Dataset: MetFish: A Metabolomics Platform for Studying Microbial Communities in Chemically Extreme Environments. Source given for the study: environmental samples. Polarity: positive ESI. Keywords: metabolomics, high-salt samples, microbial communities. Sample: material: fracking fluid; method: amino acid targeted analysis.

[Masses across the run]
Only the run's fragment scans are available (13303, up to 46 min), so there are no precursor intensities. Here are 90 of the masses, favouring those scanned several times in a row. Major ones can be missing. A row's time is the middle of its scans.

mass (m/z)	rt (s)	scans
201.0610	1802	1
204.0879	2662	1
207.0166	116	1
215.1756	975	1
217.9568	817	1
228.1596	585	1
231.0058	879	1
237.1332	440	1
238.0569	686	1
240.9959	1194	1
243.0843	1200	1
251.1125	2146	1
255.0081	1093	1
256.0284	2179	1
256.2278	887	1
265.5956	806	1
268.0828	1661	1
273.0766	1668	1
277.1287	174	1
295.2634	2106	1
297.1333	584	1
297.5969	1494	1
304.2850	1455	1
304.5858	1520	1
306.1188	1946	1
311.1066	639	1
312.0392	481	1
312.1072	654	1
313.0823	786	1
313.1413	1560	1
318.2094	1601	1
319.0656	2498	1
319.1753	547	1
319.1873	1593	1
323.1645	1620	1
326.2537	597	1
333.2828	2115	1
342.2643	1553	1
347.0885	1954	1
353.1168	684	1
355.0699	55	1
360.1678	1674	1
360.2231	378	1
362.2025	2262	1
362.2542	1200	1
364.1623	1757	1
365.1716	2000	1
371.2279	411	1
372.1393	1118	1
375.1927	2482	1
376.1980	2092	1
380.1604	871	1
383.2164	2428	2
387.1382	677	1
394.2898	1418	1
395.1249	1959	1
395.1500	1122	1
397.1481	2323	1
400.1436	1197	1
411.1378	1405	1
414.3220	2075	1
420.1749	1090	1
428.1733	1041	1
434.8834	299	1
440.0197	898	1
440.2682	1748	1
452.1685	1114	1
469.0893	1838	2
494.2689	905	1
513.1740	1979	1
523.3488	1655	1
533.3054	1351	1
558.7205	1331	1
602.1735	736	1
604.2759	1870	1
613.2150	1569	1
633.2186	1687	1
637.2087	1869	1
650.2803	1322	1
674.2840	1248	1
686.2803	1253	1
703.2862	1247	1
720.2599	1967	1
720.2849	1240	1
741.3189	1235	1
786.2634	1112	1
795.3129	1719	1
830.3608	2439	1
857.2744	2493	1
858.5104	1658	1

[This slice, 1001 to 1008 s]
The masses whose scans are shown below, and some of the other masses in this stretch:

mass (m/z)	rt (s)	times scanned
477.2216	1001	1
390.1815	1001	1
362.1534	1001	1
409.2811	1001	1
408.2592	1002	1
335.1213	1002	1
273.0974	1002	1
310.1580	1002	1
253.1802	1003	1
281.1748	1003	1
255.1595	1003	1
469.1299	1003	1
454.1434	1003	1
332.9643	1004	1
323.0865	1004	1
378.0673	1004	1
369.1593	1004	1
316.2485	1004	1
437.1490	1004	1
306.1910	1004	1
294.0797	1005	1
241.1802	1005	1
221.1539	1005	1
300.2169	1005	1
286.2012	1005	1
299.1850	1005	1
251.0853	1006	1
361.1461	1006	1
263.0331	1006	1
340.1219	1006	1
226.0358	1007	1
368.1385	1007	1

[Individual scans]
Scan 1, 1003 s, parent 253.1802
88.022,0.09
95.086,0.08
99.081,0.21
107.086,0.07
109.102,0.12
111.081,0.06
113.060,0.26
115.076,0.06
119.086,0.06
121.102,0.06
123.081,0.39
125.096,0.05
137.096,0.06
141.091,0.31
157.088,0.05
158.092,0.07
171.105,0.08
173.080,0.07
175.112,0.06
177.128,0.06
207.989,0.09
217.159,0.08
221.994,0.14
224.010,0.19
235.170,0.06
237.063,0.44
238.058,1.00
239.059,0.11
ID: Fragments: 141.091 C8H13O2+, 123.081 C8H11O+, 113.060 C6H9O2+, 109.102 C8H13+, 99.081 C6H11O+, 95.086 C7H11+. Ion C15H25O3+, likely [M+H]+ of C15H24O3; structure open.

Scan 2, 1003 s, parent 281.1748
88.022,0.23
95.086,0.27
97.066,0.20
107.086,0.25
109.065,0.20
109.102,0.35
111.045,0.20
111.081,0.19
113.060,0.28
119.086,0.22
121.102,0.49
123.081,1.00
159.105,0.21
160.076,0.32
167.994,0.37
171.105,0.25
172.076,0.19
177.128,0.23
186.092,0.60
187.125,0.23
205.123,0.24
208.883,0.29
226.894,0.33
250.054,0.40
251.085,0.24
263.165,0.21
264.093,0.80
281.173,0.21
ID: Fragments: 123.081 C8H11O+, 121.102 C9H13+, 113.060 C6H9O2+, 109.102 C8H13+, 107.086 C8H11+, 95.086 C7H11+. Composition C16H25O4+; not identified further.

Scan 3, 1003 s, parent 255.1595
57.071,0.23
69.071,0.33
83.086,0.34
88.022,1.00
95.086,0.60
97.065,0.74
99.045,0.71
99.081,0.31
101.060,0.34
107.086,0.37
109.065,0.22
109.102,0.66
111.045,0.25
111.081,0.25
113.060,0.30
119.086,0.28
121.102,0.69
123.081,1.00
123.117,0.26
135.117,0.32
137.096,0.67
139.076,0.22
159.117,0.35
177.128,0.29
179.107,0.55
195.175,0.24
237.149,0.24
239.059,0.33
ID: Composition C14H23O4+; not identified further.

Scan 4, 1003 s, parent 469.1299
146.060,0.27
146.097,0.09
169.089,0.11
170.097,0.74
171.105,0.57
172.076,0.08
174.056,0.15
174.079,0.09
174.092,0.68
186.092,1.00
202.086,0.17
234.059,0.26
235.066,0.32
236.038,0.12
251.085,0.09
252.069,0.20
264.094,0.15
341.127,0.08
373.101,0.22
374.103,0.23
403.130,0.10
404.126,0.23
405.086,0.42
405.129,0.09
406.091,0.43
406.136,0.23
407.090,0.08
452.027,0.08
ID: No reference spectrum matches. Formula: undetermined. Small ions: 146.097 C10H12N+.

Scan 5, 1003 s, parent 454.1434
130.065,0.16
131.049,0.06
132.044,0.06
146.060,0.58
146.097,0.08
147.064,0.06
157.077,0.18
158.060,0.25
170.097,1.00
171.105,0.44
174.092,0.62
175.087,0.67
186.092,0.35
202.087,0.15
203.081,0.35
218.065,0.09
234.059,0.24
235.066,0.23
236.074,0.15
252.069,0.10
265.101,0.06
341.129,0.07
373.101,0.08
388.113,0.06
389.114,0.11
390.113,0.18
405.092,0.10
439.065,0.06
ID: Fragments: 390.113 C18H20N3O5S+, 186.092 C12H12NO+, 175.087 C10H11N2O+, 158.060 C10H8NO+, 157.077 C10H9N2+, 146.060 C9H8NO+. Ion C23H24N3O5S+, likely [M+H]+ of C23H23N3O5S; structure open.
Ranked candidates for C23H23N3O5S [M+H]+:
CN(C)c1cccc2c(S(=O)(=O)NC(Cc3c[nH]c4ccc(O)cc34)C(=O)O)cccc12 (in silico): 11%
other: 89%

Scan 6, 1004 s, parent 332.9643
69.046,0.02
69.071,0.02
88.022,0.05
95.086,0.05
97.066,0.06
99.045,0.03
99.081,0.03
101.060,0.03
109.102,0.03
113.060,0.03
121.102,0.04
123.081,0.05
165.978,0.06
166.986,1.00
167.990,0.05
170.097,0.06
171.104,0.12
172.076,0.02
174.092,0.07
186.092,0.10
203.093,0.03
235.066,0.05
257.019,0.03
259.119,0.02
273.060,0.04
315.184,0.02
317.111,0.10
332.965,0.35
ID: Possibly a dimer of the ion at 166.986. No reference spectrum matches. Formula: undetermined. Small ions: 123.081 C8H11O+, 97.066 C6H9O+.

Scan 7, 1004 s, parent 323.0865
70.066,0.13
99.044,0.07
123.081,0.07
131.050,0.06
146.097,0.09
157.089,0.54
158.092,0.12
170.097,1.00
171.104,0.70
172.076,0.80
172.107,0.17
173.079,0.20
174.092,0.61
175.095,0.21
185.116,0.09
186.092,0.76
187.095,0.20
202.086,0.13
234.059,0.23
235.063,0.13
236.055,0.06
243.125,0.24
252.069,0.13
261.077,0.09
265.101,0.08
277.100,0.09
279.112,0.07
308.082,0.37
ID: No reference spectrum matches. Formula: undetermined. Small ions: 123.081 C8H11O+, 99.044 C5H7O2+, 70.066 C4H8N+.

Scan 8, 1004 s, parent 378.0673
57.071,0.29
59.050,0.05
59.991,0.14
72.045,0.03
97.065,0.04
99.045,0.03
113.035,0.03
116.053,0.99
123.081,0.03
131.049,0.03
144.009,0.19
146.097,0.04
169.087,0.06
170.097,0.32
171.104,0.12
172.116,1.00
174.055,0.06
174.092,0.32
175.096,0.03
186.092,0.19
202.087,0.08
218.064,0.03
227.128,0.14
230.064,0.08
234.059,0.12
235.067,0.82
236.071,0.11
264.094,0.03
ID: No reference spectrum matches. Formula: undetermined. Small ions: 59.050 C3H7O+, 57.071 C4H9+.

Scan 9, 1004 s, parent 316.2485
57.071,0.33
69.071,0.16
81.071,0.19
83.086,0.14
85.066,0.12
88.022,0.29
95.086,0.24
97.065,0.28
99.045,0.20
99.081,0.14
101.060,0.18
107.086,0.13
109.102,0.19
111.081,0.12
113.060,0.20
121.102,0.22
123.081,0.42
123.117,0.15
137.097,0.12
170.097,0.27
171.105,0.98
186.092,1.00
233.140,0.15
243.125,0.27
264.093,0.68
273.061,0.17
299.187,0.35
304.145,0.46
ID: Fragments: 123.081 C8H11O+, 57.071 C4H9+. Best ion formula, uncertain: C17H34NO4+.

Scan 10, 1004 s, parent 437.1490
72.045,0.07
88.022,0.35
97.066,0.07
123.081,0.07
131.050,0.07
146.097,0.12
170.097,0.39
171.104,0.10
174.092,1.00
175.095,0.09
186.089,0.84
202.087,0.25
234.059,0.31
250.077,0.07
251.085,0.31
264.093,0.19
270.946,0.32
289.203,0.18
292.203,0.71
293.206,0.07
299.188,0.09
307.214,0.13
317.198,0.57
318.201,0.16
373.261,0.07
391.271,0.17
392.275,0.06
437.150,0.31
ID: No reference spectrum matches. Formula: undetermined. Small ions: 146.097 C10H12N+, 123.081 C8H11O+, 97.066 C6H9O+, 72.045 C3H6NO+.

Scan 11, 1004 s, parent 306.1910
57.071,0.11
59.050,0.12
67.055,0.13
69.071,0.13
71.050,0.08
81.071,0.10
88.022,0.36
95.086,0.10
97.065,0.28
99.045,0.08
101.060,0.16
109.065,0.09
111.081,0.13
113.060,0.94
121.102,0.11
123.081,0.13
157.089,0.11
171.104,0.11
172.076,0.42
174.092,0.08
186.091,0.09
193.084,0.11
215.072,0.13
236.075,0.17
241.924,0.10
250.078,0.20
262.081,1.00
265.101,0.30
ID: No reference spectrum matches. Formula: undetermined. Small ions: 123.081 C8H11O+, 113.060 C6H9O2+, 111.081 C7H11O+, 101.060 C5H9O2+, 97.065 C6H9O+.

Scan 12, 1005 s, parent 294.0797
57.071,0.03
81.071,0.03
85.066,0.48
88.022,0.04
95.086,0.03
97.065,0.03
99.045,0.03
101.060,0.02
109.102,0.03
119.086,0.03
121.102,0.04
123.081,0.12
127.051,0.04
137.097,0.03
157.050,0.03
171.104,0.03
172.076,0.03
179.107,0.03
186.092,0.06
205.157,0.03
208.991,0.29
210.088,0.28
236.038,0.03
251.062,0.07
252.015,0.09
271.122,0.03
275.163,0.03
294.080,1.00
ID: Fragments: 208.991 C9H5O4S+, 186.092 C12H12NO+, 123.081 C8H11O+, 121.102 C9H13+, 88.022 C3H6NS+, 85.066 C5H9O+. Best ion formula, uncertain: C14H16NO4S+.

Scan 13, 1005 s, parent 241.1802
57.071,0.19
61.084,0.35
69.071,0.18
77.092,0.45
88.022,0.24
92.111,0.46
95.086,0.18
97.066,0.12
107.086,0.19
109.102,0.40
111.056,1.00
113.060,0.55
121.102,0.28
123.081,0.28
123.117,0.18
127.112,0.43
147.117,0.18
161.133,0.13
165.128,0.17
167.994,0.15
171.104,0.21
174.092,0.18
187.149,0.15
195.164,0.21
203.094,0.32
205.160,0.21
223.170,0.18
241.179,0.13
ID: Assigned ions: 127.112 C8H15O+, 113.060 C6H9O2+. Best ion formula, uncertain: C14H25O3+.
Ranked candidates for C14H24O3 [M+H]+:
CCC(O)C(C)C1=C(C)C(=O)C(C)C(CC)O1: 12%
other: 88%

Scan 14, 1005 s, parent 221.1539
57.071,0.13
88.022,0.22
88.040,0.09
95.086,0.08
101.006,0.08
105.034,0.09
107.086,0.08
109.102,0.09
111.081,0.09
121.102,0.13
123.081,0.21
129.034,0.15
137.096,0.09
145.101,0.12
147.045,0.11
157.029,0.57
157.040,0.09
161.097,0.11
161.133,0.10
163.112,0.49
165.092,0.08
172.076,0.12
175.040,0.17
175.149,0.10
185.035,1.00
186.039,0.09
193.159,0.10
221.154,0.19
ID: Best ion formula, uncertain: C14H21O2+. This spectrum alone may not be enough to confirm it.

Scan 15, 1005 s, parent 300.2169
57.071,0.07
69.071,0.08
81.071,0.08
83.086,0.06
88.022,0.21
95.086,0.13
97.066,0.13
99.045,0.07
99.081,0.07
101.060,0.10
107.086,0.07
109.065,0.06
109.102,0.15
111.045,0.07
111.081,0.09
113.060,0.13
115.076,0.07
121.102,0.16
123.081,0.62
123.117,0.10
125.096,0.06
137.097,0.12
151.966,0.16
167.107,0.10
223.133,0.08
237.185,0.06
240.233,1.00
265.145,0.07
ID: Assigned product ions: 123.081 C8H11O+, 121.102 C9H13+, 109.102 C8H13+, 97.066 C6H9O+. Best ion formula, uncertain: C16H30NO4+.

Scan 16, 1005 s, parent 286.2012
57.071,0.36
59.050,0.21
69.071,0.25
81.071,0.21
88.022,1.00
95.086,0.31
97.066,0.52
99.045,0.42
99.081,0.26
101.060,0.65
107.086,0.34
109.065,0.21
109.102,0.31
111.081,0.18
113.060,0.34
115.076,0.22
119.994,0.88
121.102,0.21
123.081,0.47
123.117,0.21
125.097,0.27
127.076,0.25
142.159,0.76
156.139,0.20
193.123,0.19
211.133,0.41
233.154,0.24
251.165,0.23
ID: Assigned ions: 101.060 C5H9O2+, 97.066 C6H9O+. Composition C15H28NO4+; not identified further.

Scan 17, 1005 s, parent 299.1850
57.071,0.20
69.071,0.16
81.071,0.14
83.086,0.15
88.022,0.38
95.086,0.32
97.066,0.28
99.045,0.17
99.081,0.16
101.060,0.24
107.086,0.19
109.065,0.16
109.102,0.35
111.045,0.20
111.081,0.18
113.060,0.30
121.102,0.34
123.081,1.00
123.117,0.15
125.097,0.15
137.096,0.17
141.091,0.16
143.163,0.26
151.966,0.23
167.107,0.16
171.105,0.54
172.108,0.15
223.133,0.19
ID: Best ion formula, uncertain: C16H27O5+. This ion alone may not settle the call.

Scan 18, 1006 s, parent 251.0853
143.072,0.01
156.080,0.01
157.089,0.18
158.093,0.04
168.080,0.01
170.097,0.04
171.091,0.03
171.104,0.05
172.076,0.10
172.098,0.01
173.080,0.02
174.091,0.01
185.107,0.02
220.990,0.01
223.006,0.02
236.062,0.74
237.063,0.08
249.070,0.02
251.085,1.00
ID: [M+H]+ of C12H14N2O2S, probably Dansylamide, CN(C)c1cccc2c(S(N)(=O)=O)cccc12. Class: Naphthalenes.
Ranked candidates for C12H14N2O2S [M+H]+:
Dansylamide, CN(C)c1cccc2c(S(N)(=O)=O)cccc12: 74%
other: 26%

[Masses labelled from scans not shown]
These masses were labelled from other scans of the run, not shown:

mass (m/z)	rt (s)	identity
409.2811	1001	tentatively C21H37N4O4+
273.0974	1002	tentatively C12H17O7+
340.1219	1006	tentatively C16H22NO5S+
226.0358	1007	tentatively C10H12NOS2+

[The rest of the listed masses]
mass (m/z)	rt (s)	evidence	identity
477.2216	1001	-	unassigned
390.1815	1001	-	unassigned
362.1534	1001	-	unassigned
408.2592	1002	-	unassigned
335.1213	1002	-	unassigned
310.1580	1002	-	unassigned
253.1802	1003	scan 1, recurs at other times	probably C15H24O3 [M+H]+ (perhaps background, or a peak's tail)
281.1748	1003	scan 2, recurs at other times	C16H25O4+ (perhaps background, or a peak's tail)
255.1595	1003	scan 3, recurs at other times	C14H23O4+ (perhaps background, or a peak's tail)
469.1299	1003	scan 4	unassigned
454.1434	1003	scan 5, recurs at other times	probably C23H23N3O5S [M+H]+ (perhaps background, or a peak's tail)
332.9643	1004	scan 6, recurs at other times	unassigned (perhaps background, or a peak's tail)
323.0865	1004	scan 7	unassigned
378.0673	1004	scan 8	unassigned
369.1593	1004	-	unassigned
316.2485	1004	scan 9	tentatively C17H34NO4+
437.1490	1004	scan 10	unassigned
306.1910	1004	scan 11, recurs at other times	unassigned (perhaps background, or a peak's tail)
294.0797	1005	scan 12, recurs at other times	tentatively C14H16NO4S+ (perhaps background, or a peak's tail)
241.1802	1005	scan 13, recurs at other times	tentatively C14H25O3+ (perhaps background, or a peak's tail)
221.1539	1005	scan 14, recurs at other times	tentatively C14H21O2+ (perhaps background, or a peak's tail)
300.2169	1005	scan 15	tentatively C16H30NO4+
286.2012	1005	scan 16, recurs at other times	C15H28NO4+ (perhaps background, or a peak's tail)
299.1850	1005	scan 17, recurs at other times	tentatively C16H27O5+ (perhaps background, or a peak's tail)
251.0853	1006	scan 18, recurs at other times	likely Dansylamide, C12H14N2O2S [M+H]+ (perhaps background, or a peak's tail)
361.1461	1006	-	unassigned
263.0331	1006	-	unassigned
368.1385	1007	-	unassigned